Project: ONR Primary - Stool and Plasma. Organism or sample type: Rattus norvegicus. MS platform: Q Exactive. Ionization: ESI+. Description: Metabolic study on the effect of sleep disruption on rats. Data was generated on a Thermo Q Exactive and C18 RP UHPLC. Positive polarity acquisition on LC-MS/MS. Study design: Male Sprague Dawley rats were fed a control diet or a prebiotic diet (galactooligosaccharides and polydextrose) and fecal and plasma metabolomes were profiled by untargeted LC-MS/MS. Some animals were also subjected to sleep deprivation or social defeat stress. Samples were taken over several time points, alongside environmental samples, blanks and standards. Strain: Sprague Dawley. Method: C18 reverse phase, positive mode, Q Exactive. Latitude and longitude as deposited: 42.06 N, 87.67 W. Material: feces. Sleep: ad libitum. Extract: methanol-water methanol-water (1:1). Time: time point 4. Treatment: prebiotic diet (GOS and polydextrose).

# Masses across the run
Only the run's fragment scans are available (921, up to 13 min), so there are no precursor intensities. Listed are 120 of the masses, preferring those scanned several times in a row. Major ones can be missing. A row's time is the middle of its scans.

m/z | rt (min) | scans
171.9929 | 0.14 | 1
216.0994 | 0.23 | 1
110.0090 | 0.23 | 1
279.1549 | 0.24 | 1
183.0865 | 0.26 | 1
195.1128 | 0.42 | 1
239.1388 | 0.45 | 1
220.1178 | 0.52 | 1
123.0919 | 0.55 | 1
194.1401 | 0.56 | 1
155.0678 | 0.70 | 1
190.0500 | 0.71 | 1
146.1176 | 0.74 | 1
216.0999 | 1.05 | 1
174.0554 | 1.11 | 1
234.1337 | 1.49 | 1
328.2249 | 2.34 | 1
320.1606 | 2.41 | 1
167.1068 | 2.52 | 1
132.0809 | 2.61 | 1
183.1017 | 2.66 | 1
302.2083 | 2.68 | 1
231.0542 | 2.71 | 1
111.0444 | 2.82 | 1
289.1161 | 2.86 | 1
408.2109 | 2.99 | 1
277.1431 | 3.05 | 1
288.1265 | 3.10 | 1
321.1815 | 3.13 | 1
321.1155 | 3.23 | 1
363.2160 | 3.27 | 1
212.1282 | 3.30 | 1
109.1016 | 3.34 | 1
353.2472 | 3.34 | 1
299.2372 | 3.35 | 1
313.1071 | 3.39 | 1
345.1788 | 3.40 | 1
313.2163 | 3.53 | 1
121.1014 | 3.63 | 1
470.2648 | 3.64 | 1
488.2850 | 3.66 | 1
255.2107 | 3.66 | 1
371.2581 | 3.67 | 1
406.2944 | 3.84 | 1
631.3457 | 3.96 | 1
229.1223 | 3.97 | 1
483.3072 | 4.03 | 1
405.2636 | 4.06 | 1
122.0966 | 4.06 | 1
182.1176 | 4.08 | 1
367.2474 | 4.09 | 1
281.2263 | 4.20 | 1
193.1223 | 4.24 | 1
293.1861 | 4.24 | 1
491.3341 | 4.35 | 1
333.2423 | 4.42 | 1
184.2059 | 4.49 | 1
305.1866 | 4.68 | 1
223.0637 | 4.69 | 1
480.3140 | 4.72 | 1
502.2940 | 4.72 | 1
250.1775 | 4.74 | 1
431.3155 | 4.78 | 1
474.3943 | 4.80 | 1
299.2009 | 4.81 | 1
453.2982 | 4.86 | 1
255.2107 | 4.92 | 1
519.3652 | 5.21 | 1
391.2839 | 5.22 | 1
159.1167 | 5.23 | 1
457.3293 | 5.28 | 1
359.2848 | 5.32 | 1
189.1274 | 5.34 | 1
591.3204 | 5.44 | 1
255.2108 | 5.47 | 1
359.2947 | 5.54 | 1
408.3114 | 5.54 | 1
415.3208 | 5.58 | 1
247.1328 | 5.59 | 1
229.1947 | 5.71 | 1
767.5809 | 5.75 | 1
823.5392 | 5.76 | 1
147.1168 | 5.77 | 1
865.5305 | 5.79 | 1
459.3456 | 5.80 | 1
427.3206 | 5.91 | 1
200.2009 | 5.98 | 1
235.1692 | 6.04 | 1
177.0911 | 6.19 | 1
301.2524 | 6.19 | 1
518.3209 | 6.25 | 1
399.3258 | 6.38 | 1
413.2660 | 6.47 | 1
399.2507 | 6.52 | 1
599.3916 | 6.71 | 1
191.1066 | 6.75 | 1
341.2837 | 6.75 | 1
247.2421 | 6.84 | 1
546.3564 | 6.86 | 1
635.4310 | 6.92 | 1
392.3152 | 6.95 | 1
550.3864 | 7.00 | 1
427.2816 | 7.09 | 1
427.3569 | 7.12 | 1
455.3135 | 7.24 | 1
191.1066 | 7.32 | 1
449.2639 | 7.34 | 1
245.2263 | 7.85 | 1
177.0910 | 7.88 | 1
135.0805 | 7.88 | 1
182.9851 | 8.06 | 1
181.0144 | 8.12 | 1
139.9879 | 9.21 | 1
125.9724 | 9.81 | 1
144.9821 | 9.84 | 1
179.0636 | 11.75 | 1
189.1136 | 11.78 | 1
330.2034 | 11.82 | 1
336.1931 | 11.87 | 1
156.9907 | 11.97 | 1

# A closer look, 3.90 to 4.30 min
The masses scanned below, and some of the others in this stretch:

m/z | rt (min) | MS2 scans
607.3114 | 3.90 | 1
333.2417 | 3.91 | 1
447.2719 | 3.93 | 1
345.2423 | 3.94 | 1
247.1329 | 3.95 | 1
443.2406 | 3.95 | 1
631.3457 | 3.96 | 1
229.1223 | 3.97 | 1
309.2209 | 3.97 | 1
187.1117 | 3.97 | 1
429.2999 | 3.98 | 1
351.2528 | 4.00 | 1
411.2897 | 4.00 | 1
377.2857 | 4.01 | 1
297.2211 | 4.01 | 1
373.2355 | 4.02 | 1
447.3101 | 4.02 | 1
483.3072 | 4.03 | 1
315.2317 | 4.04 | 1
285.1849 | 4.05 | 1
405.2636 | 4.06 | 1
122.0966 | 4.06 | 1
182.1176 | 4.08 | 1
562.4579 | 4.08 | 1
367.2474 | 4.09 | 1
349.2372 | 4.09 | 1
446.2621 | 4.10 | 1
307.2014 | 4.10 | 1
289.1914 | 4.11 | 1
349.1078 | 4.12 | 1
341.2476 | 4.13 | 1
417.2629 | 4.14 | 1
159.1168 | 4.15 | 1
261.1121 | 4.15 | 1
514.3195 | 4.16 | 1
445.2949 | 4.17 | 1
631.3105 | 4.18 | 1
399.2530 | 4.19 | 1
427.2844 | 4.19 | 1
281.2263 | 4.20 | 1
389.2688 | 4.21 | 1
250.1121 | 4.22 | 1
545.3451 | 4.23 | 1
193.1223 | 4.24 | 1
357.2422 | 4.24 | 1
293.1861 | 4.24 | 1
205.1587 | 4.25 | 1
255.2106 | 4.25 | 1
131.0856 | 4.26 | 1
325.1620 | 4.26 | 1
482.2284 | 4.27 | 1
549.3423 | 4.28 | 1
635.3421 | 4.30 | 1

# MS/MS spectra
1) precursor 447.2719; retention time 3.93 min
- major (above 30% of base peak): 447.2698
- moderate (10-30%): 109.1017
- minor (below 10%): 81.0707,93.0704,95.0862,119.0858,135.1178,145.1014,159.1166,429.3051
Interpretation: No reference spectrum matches. Formula: undetermined. Low-mass fragments fit 145.1014 C11H13+, 119.0858 C9H11+, 109.1017 C8H13+, 95.0862 C7H11+, 93.0704 C7H9+.

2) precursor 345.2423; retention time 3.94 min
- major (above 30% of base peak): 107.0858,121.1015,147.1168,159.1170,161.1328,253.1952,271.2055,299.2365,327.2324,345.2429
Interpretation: Level 3: related to the [M+H-H2O]+ ion of Deoxycholic acid, CC(CCC(=O)O)C1CCC2C3CCC4CC(O)CCC4(C)C3CC(O)C12C, with -C2H6 (-30.0470 Da). 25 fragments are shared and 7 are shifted. That gives C22H33O3+. The formula is firmer than the structure.
Assigned peaks: 107.0858 = C8H11+; 121.1015 = C9H13+; 147.1168 = C11H15+; 159.1170 = C12H15+; 161.1328 = C12H17+; 327.2324 = C22H31O2+; 345.2429 = C22H33O3+ precursor

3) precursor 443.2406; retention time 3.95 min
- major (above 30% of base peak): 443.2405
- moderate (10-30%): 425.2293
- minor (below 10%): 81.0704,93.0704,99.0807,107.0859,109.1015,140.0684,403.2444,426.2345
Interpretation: Ion C24H36NaO6+, likely [M+Na]+ of C24H36O6; structure open.

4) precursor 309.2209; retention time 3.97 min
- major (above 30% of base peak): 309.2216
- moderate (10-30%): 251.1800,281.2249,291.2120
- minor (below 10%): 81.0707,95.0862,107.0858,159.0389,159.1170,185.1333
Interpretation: Tentative composition C22H29O+. This scan alone may not settle the call.
Assigned peaks: 81.0707 = C6H9+; 95.0862 = C7H11+; 107.0858 = C8H11+; 159.1170 = C12H15+; 185.1333 = C14H17+; 251.1800 = C19H23+; 291.2120 = C22H27+; 309.2216 = C22H29O+ precursor

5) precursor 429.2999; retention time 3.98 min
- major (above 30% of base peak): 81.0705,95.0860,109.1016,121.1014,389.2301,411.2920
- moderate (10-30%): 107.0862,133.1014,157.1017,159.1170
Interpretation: Ion formula C27H41O4+; adduct and structure open.
Assigned peaks: 81.0705 = C6H9+; 95.0860 = C7H11+; 107.0862 = C8H11+; 109.1016 = C8H13+; 121.1014 = C9H13+; 133.1014 = C10H13+; 157.1017 = C12H13+; 159.1170 = C12H15+

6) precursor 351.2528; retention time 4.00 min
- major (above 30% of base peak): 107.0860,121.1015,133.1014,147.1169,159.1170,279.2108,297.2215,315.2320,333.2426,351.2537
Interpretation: Ion C21H35O4+, likely [M+H]+ of C21H34O4; structure open.
Chance of each structure for C21H34O4 [M+H]+: 3alpha,20alpha,21-Trihydroxy-5beta-pregnane-11-one, CC12CC(=O)C3C(CCC4CC(O)CCC43C)C1CCC2C(O)CO: 0.30; Pregnanetriolone, CC(O)C1(O)CCC2C3CCC4CC(O)CCC4(C)C3C(=O)CC21C: 0.07; none of these: 0.63
Assigned peaks: 107.0860 = C8H11+; 121.1015 = C9H13+; 133.1014 = C10H13+; 147.1169 = C11H15+; 159.1170 = C12H15+; 279.2108 = C21H27+; 297.2215 = C21H29O+; 315.2320 = C21H31O2+; 333.2426 = C21H33O3+; 351.2537 = C21H35O4+ precursor

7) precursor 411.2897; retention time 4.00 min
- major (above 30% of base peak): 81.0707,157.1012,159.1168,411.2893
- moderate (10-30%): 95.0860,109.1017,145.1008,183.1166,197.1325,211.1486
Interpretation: Ion C27H39O3+, likely [M+H-2H2O]+ of C27H42O5; structure open. Class: Steroids and steroid derivatives.
Assigned peaks: 81.0707 = C6H9+; 95.0860 = C7H11+; 109.1017 = C8H13+; 145.1008 = C11H13+; 157.1012 = C12H13+; 159.1168 = C12H15+; 183.1166 = C14H15+; 197.1325 = C15H17+; 211.1486 = C16H19+; 411.2893 = C27H39O3+ precursor

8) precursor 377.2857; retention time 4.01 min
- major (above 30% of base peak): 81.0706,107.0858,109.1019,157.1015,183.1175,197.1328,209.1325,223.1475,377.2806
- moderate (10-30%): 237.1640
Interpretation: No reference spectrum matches. Formula: undetermined. Low-mass fragments fit 157.1015 C12H13+, 109.1019 C8H13+, 107.0858 C8H11+, 81.0706 C6H9+.

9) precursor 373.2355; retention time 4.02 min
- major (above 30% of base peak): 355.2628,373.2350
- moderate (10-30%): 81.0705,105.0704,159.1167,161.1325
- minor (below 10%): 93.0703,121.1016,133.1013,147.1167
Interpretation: Elutes with scan 6, and together they fit one molecule, C21H34O4, as [M+H]+ there and [M+Na]+ here. The ion is then C21H34NaO4+.
Chance of each structure for C21H34O4 [M+Na]+: Tetrahydrocorticosterone, CC12CC(O)C3C(CCC4CC(O)CCC43C)C1CCC2C(=O)CO: 0.36; none of these: 0.64
Assigned peaks: 81.0705 = C6H9+; 93.0703 = C7H9+; 105.0704 = C8H9+; 121.1016 = C9H13+; 133.1013 = C10H13+; 147.1167 = C11H15+; 159.1167 = C12H15+; 161.1325 = C12H17+; 373.2350 = C21H34NaO4+ precursor

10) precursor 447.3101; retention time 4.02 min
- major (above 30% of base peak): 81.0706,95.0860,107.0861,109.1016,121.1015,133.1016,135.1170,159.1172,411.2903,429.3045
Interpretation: Comes out with scan 7, and together they fit one molecule, C27H42O5, as [M+H-2H2O]+ there and [M+H]+ here. The ion is then C27H43O5+.
Assigned peaks: 81.0706 = C6H9+; 95.0860 = C7H11+; 107.0861 = C8H11+; 109.1016 = C8H13+; 121.1015 = C9H13+; 133.1016 = C10H13+; 135.1170 = C10H15+; 159.1172 = C12H15+; 411.2903 = C27H39O3+

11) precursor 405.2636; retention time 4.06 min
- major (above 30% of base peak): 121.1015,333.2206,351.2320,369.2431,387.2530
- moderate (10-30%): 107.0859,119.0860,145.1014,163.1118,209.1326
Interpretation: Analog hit: a known compound | CC(CCC(=O)O)C1CCC2C3C(=O)C(O)C4CC(O)CCC4(C)C3CCC12C | [M+H]+ | delta -2.0157 | -H2. 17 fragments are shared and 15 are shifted. So [M+H]+ of C24H36O5. Treat the relationship as a lead only.
Assigned peaks: 107.0859 = C8H11+; 119.0860 = C9H11+; 121.1015 = C9H13+; 145.1014 = C11H13+; 163.1118 = C11H15O+; 209.1326 = C16H17+; 351.2320 = C24H31O2+; 369.2431 = C24H33O3+; 387.2530 = C24H35O4+

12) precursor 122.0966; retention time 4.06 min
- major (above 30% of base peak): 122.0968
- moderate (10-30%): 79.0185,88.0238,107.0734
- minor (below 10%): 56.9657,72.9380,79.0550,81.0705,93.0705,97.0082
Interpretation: Ion formula C8H12N+; adduct and structure open.

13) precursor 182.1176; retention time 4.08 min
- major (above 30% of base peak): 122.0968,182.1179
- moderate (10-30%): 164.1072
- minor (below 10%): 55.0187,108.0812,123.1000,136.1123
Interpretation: Ion formula C10H16NO2+; adduct and structure open.
Assigned peaks: 122.0968 = C8H12N+; 164.1072 = C10H14NO+; 182.1179 = C10H16NO2+ precursor

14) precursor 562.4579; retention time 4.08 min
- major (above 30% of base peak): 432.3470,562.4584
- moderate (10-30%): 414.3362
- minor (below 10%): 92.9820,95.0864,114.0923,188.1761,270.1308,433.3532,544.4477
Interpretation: Ion C33H60N3O4+, likely [M+H]+ of C33H59N3O4; structure open.
Chance of each structure for C33H59N3O4 [M+H]+: CC(=O)NCCCCNCCCNC(=O)CCC(C)C1CCC2C3CCC4CC(O)CCC4(C)C3CC(O)C12C: 0.18; CC(=O)NCCCCNCCCNC(=O)CCC(C)C1CCC2C3CC(O)C4CC(O)CCC4(C)C3CCC12C: 0.15; N-acetyl-spermidine-CDCA, CC(=O)NCCCCNCCCNC(=O)CCC(C)C1CCC2C3C(O)CC4CC(O)CCC4(C)C3CCC12C: 0.11; none of these: 0.56
Assigned peaks: 95.0864 = C7H11+; 114.0923 = C6H12NO+; 188.1761 = C9H22N3O+; 432.3470 = C27H46NO3+; 544.4477 = C33H58N3O3+; 562.4584 = C33H60N3O4+ precursor

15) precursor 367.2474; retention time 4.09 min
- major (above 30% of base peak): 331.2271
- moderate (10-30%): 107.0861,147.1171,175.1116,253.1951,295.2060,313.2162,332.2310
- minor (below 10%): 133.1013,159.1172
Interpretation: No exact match. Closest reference: aphidicolin, CC1(CO)C(O)CCC2(C)C1CCC1CC3CC12CCC3(O)CO ([M+H-H2O]+ 321.2424), shifted by +46.0055 (+CH2O2). (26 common, 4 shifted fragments) Ion formula C21H35O5+. The link is tentative.
Assigned peaks: 107.0861 = C8H11+; 133.1013 = C10H13+; 147.1171 = C11H15+; 159.1172 = C12H15+; 175.1116 = C12H15O+; 313.2162 = C21H29O2+; 331.2271 = C21H31O3+

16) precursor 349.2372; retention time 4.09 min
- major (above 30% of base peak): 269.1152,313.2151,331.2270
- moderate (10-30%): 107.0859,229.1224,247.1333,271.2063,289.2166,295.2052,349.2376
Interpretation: Ion C21H33O4+, likely [M+H]+ of C21H32O4; structure open.
Chance of each structure for C21H32O4 [M+H]+: CC(=O)C1(O)CCC2C3CCC4CC(O)CCC4(C)C3C(=O)CC21C: 0.11; Alfadolone, CC12CC(=O)C3C(CCC4CC(O)CCC43C)C1CCC2C(=O)CO: 0.08; CC(=O)C1CCC2C3CCC4CC(O)C(O)CC4(C)C3C(=O)CC12C: 0.05; none of these: 0.76
Assigned peaks: 107.0859 = C8H11+; 247.1333 = C15H19O3+; 271.2063 = C19H27O+; 289.2166 = C19H29O2+; 331.2270 = C21H31O3+; 349.2376 = C21H33O4+ precursor

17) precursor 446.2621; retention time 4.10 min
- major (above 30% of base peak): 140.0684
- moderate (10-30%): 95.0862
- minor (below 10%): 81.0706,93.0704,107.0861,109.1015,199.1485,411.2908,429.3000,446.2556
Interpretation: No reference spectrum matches. Formula: undetermined. Low-mass fragments fit 109.1015 C8H13+, 107.0861 C8H11+, 95.0862 C7H11+, 81.0706 C6H9+.

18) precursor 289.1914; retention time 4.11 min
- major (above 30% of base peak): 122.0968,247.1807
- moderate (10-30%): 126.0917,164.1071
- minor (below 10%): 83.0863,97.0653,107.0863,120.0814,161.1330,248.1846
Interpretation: Ion formula C17H25N2O2+; adduct and structure open.
Assigned peaks: 83.0863 = C6H11+; 97.0653 = C6H9O+; 107.0863 = C8H11+; 122.0968 = C8H12N+; 126.0917 = C7H12NO+; 164.1071 = C10H14NO+; 247.1807 = C15H23N2O+

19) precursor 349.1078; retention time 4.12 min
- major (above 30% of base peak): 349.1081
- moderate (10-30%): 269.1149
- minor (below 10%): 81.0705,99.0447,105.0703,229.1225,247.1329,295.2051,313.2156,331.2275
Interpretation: Ion C16H22NaO5S+, likely [M+Na]+ of C16H22O5S; structure open.
Assigned peaks: 81.0705 = C6H9+; 99.0447 = C5H7O2+; 105.0703 = C8H9+; 229.1225 = C15H17O2+; 247.1329 = C15H19O3+; 269.1149 = C15H18NaO3+; 349.1081 = C16H22NaO5S+ precursor

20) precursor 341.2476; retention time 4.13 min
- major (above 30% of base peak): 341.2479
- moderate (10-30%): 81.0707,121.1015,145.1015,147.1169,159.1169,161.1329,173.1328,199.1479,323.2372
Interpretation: Ion C23H33O2+, likely [M+H-2H2O]+ of C23H36O4; structure open.
Assigned peaks: 81.0707 = C6H9+; 121.1015 = C9H13+; 145.1015 = C11H13+; 147.1169 = C11H15+; 159.1169 = C12H15+; 161.1329 = C12H17+; 173.1328 = C13H17+; 199.1479 = C15H19+; 323.2372 = C23H31O+; 341.2479 = C23H33O2+ precursor

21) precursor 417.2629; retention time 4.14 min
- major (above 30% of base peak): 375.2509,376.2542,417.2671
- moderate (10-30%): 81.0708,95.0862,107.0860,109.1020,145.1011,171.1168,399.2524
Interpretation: Tentative composition C25H37O5+.

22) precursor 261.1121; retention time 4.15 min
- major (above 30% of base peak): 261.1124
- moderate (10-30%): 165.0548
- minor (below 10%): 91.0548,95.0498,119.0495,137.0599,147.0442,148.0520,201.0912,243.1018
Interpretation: Ion formula C15H17O4+; adduct and structure open.
Assigned peaks: 91.0548 = C7H7+; 95.0498 = C6H7O+; 119.0495 = C8H7O+; 137.0599 = C8H9O2+; 147.0442 = C9H7O2+; 148.0520 = C9H8O2+•; 165.0548 = C9H9O3+; 201.0912 = C13H13O2+; 243.1018 = C15H15O3+; 261.1124 = C15H17O4+ precursor

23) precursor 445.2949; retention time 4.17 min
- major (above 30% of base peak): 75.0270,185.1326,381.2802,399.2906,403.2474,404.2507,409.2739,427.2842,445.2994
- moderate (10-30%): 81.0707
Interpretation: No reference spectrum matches. Formula: undetermined. Losses from the precursor: 2 H2O to 409.2739, CH2O2 to 399.2906, CH2O2 + H2O to 381.2802.

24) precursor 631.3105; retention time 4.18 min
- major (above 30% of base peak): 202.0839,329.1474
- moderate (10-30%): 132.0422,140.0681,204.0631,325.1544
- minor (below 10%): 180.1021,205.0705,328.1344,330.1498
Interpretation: Tentative composition C33H44N4NaO7+.
Chance of each structure for C33H44N4O7 [M+Na]+: CCC1=C(C)C(Cc2[nH]c(Cc3[nH]c(CC4NC(=O)C(C)=C4CCO)c(C)c3CCC(=O)O)c(CCC(=O)O)c2C)NC1=O: 0.25; none of these: 0.75
Assigned peaks: 132.0422 = C6H7NNaO+; 140.0681 = C5H11NNaO2+; 180.1021 = C10H14NO2+; 202.0839 = C10H13NNaO2+; 204.0631 = C9H11NNaO3+; 328.1344 = C22H18NO2+

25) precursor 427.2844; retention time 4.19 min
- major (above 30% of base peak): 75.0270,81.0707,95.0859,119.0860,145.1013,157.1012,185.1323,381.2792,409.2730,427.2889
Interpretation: Ion formula C27H39O4+; adduct and structure open.
Assigned peaks: 81.0707 = C6H9+; 95.0859 = C7H11+; 119.0860 = C9H11+; 145.1013 = C11H13+; 157.1012 = C12H13+; 185.1323 = C14H17+; 381.2792 = C26H37O2+; 427.2889 = C27H39O4+ precursor

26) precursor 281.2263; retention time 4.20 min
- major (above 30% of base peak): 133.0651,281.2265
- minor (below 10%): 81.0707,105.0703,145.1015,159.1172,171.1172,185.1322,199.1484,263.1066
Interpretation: Ion formula C21H29+; adduct and structure open. This scan alone may not settle the call.
Assigned peaks: 81.0707 = C6H9+; 105.0703 = C8H9+; 145.1015 = C11H13+; 159.1172 = C12H15+; 171.1172 = C13H15+; 185.1322 = C14H17+; 199.1484 = C15H19+; 281.2265 = C21H29+ precursor

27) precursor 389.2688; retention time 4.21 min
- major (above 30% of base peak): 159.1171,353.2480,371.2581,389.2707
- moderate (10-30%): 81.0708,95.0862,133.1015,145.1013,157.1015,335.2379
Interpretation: Ion C24H37O4+, likely [M+H-2H2O]+ of C24H40O6; structure open. Class: Steroids and steroid derivatives.
Chance of each structure: 3beta,7alpha,12alpha-Trihydroxychol-5-en-24-oic Acid, CC(CCC(=O)O)C1CCC2C3C(O)C=C4CC(O)CCC4(C)C3CC(O)C12C as [M+H-H2O]+: 0.11; CC(CCC(=O)O)C1CCC2C3C(O)C(O)C4CC(O)CCC4(C)C3CC(O)C12C as [M+H-2H2O]+: 0.05; CC(CCC(=O)O)C1CCC2C3C(=O)C(O)C4CC(O)CCC4(C)C3CCC12C as [M+H-H2O]+: 0.04; none of these: 0.80
Assigned peaks: 81.0708 = C6H9+; 95.0862 = C7H11+; 133.1015 = C10H13+; 145.1013 = C11H13+; 157.1015 = C12H13+; 159.1171 = C12H15+; 335.2379 = C24H31O+; 353.2480 = C24H33O2+; 371.2581 = C24H35O3+; 389.2707 = C24H37O4+ precursor

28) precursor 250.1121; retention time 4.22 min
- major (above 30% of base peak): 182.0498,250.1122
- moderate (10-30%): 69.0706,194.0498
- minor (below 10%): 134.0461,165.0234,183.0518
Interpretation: [M+H]+ of C11H15N5S; best candidate, uncertain: N-(3-methylbut-2-enyl)-2-methylsulfanyl-7H-purin-6-amine, CSc1nc(NCC=C(C)C)c2[nH]cnc2n1.
Chance of each structure for C11H15N5S [M+H]+: N-(3-methylbut-2-enyl)-2-methylsulfanyl-7H-purin-6-amine, CSc1nc(NCC=C(C)C)c2[nH]cnc2n1: 0.62; none of these: 0.38
Assigned peaks: 69.0706 = C5H9+; 182.0498 = C6H8N5S+; 194.0498 = C7H8N5S+; 250.1122 = C11H16N5S+ precursor

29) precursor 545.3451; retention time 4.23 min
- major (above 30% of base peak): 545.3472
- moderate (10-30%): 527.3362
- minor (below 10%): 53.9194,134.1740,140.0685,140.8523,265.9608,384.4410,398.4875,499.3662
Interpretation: Tentative composition C30H50NaO7+.

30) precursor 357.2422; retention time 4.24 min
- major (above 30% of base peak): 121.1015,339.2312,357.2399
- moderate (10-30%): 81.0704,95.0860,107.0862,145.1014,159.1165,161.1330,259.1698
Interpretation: Ion formula C23H33O3+; adduct and structure open.
Chance of each structure: CC12CCC(O)CC1=CCC1C2CCC2(C)C1C1CC1C21CCC(=O)O1 as [M+H]+: 0.15; 16-Dehydropregnenolone acetate, CC(=O)OC1CCC2(C)C(=CCC3C2CCC2(C)C(C(C)=O)=CCC32)C1 as [M+H]+: 0.09; CC12CCC(O)CC1=CCC1C2CCC2(C)C(C3=CC(=O)OC3)CCC12 as [M+H]+: 0.09; Calcitroate, C=C1C(=CC=C2CCCC3(C)C2CCC3C(C)CC(=O)O)CC(O)CC1O as [M+H-H2O]+: 0.05; none of these: 0.62
Assigned peaks: 81.0704 = C6H9+; 95.0860 = C7H11+; 107.0862 = C8H11+; 121.1015 = C9H13+; 145.1014 = C11H13+; 159.1165 = C12H15+; 161.1330 = C12H17+; 259.1698 = C17H23O2+; 357.2399 = C23H33O3+ precursor

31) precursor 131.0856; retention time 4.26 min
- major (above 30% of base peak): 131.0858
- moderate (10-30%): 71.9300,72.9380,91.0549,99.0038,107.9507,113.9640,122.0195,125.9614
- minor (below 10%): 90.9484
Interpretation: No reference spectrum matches. Formula: undetermined. Low-mass fragments fit 91.0549 C7H7+.

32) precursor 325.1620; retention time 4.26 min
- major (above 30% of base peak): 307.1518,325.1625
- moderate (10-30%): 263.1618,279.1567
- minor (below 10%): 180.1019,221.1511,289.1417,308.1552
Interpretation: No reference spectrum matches. Tentative formulas, best first: C15H26NaO6+, score 0.29. Losses from the precursor: H2O to 307.1518, CH2O2 to 279.1567.

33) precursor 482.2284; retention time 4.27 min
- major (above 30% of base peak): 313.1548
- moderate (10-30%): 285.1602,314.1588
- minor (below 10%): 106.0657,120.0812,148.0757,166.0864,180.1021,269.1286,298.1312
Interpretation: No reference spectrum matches. Formula: undetermined. Low-mass fragments fit 148.0757 C9H10NO+, 106.0657 C7H8N+.

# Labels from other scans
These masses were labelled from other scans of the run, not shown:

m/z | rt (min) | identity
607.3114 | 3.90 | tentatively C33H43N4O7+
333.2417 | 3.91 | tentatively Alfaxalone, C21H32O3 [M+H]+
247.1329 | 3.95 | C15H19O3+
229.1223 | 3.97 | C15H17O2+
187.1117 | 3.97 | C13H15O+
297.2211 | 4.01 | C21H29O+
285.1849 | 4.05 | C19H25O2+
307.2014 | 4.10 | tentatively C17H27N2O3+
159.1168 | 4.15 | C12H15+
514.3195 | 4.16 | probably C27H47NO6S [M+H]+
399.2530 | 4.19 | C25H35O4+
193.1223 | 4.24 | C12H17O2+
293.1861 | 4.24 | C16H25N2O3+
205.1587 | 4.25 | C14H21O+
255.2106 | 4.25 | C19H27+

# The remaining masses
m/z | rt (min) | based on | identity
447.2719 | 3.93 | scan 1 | unknown
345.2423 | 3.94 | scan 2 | C22H33O3+
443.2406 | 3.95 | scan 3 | probably C24H36O6 [M+Na]+
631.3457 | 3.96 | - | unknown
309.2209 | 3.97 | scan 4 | tentatively C22H29O+
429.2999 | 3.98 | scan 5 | C27H41O4+
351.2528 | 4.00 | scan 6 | probably C21H34O4 [M+H]+
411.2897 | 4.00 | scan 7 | probably C27H42O5 [M+H-2H2O]+
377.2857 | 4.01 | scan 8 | unknown
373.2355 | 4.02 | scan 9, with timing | probably [M+Na]+ of the molecule that gives 351.2528 (C21H34O4)
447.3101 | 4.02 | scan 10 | C27H43O5+
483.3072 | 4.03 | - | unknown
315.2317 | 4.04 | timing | probably [M+H-2H2O]+ of the molecule that gives 351.2528 (C21H34O4)
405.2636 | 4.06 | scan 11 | probably C24H36O5 [M+H]+
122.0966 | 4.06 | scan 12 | probably C8H12N+
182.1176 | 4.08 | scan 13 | C10H16NO2+
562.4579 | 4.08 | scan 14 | probably C33H59N3O4 [M+H]+
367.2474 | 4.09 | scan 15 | C21H35O5+
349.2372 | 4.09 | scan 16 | probably C21H32O4 [M+H]+
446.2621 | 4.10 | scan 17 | unknown
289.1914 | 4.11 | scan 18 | C17H25N2O2+
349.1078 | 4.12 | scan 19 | probably C16H22O5S [M+Na]+
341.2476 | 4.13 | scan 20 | probably C23H36O4 [M+H-2H2O]+
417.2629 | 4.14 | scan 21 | tentatively C25H37O5+
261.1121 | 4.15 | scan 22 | C15H17O4+
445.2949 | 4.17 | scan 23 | unknown
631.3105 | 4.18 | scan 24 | tentatively C33H44N4NaO7+
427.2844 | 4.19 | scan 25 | C27H39O4+
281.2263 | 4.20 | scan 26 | probably C21H29+
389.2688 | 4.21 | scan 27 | probably C24H40O6 [M+H-2H2O]+
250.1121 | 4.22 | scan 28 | tentatively N-(3-methylbut-2-enyl)-2-methylsulfanyl-7H-purin-6-amine, C11H15N5S [M+H]+
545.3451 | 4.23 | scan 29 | tentatively C30H50NaO7+
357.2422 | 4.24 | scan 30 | C23H33O3+
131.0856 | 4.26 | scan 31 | unknown
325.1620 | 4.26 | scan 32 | unknown
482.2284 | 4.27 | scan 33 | unknown
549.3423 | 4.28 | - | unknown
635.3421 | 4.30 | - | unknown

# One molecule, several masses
- At 4.00 min, 3 masses probably come from one molecule, C21H34O4: 351.2528 [M+H]+, 373.2355 [M+Na]+ and 315.2317 [M+H-2H2O]+.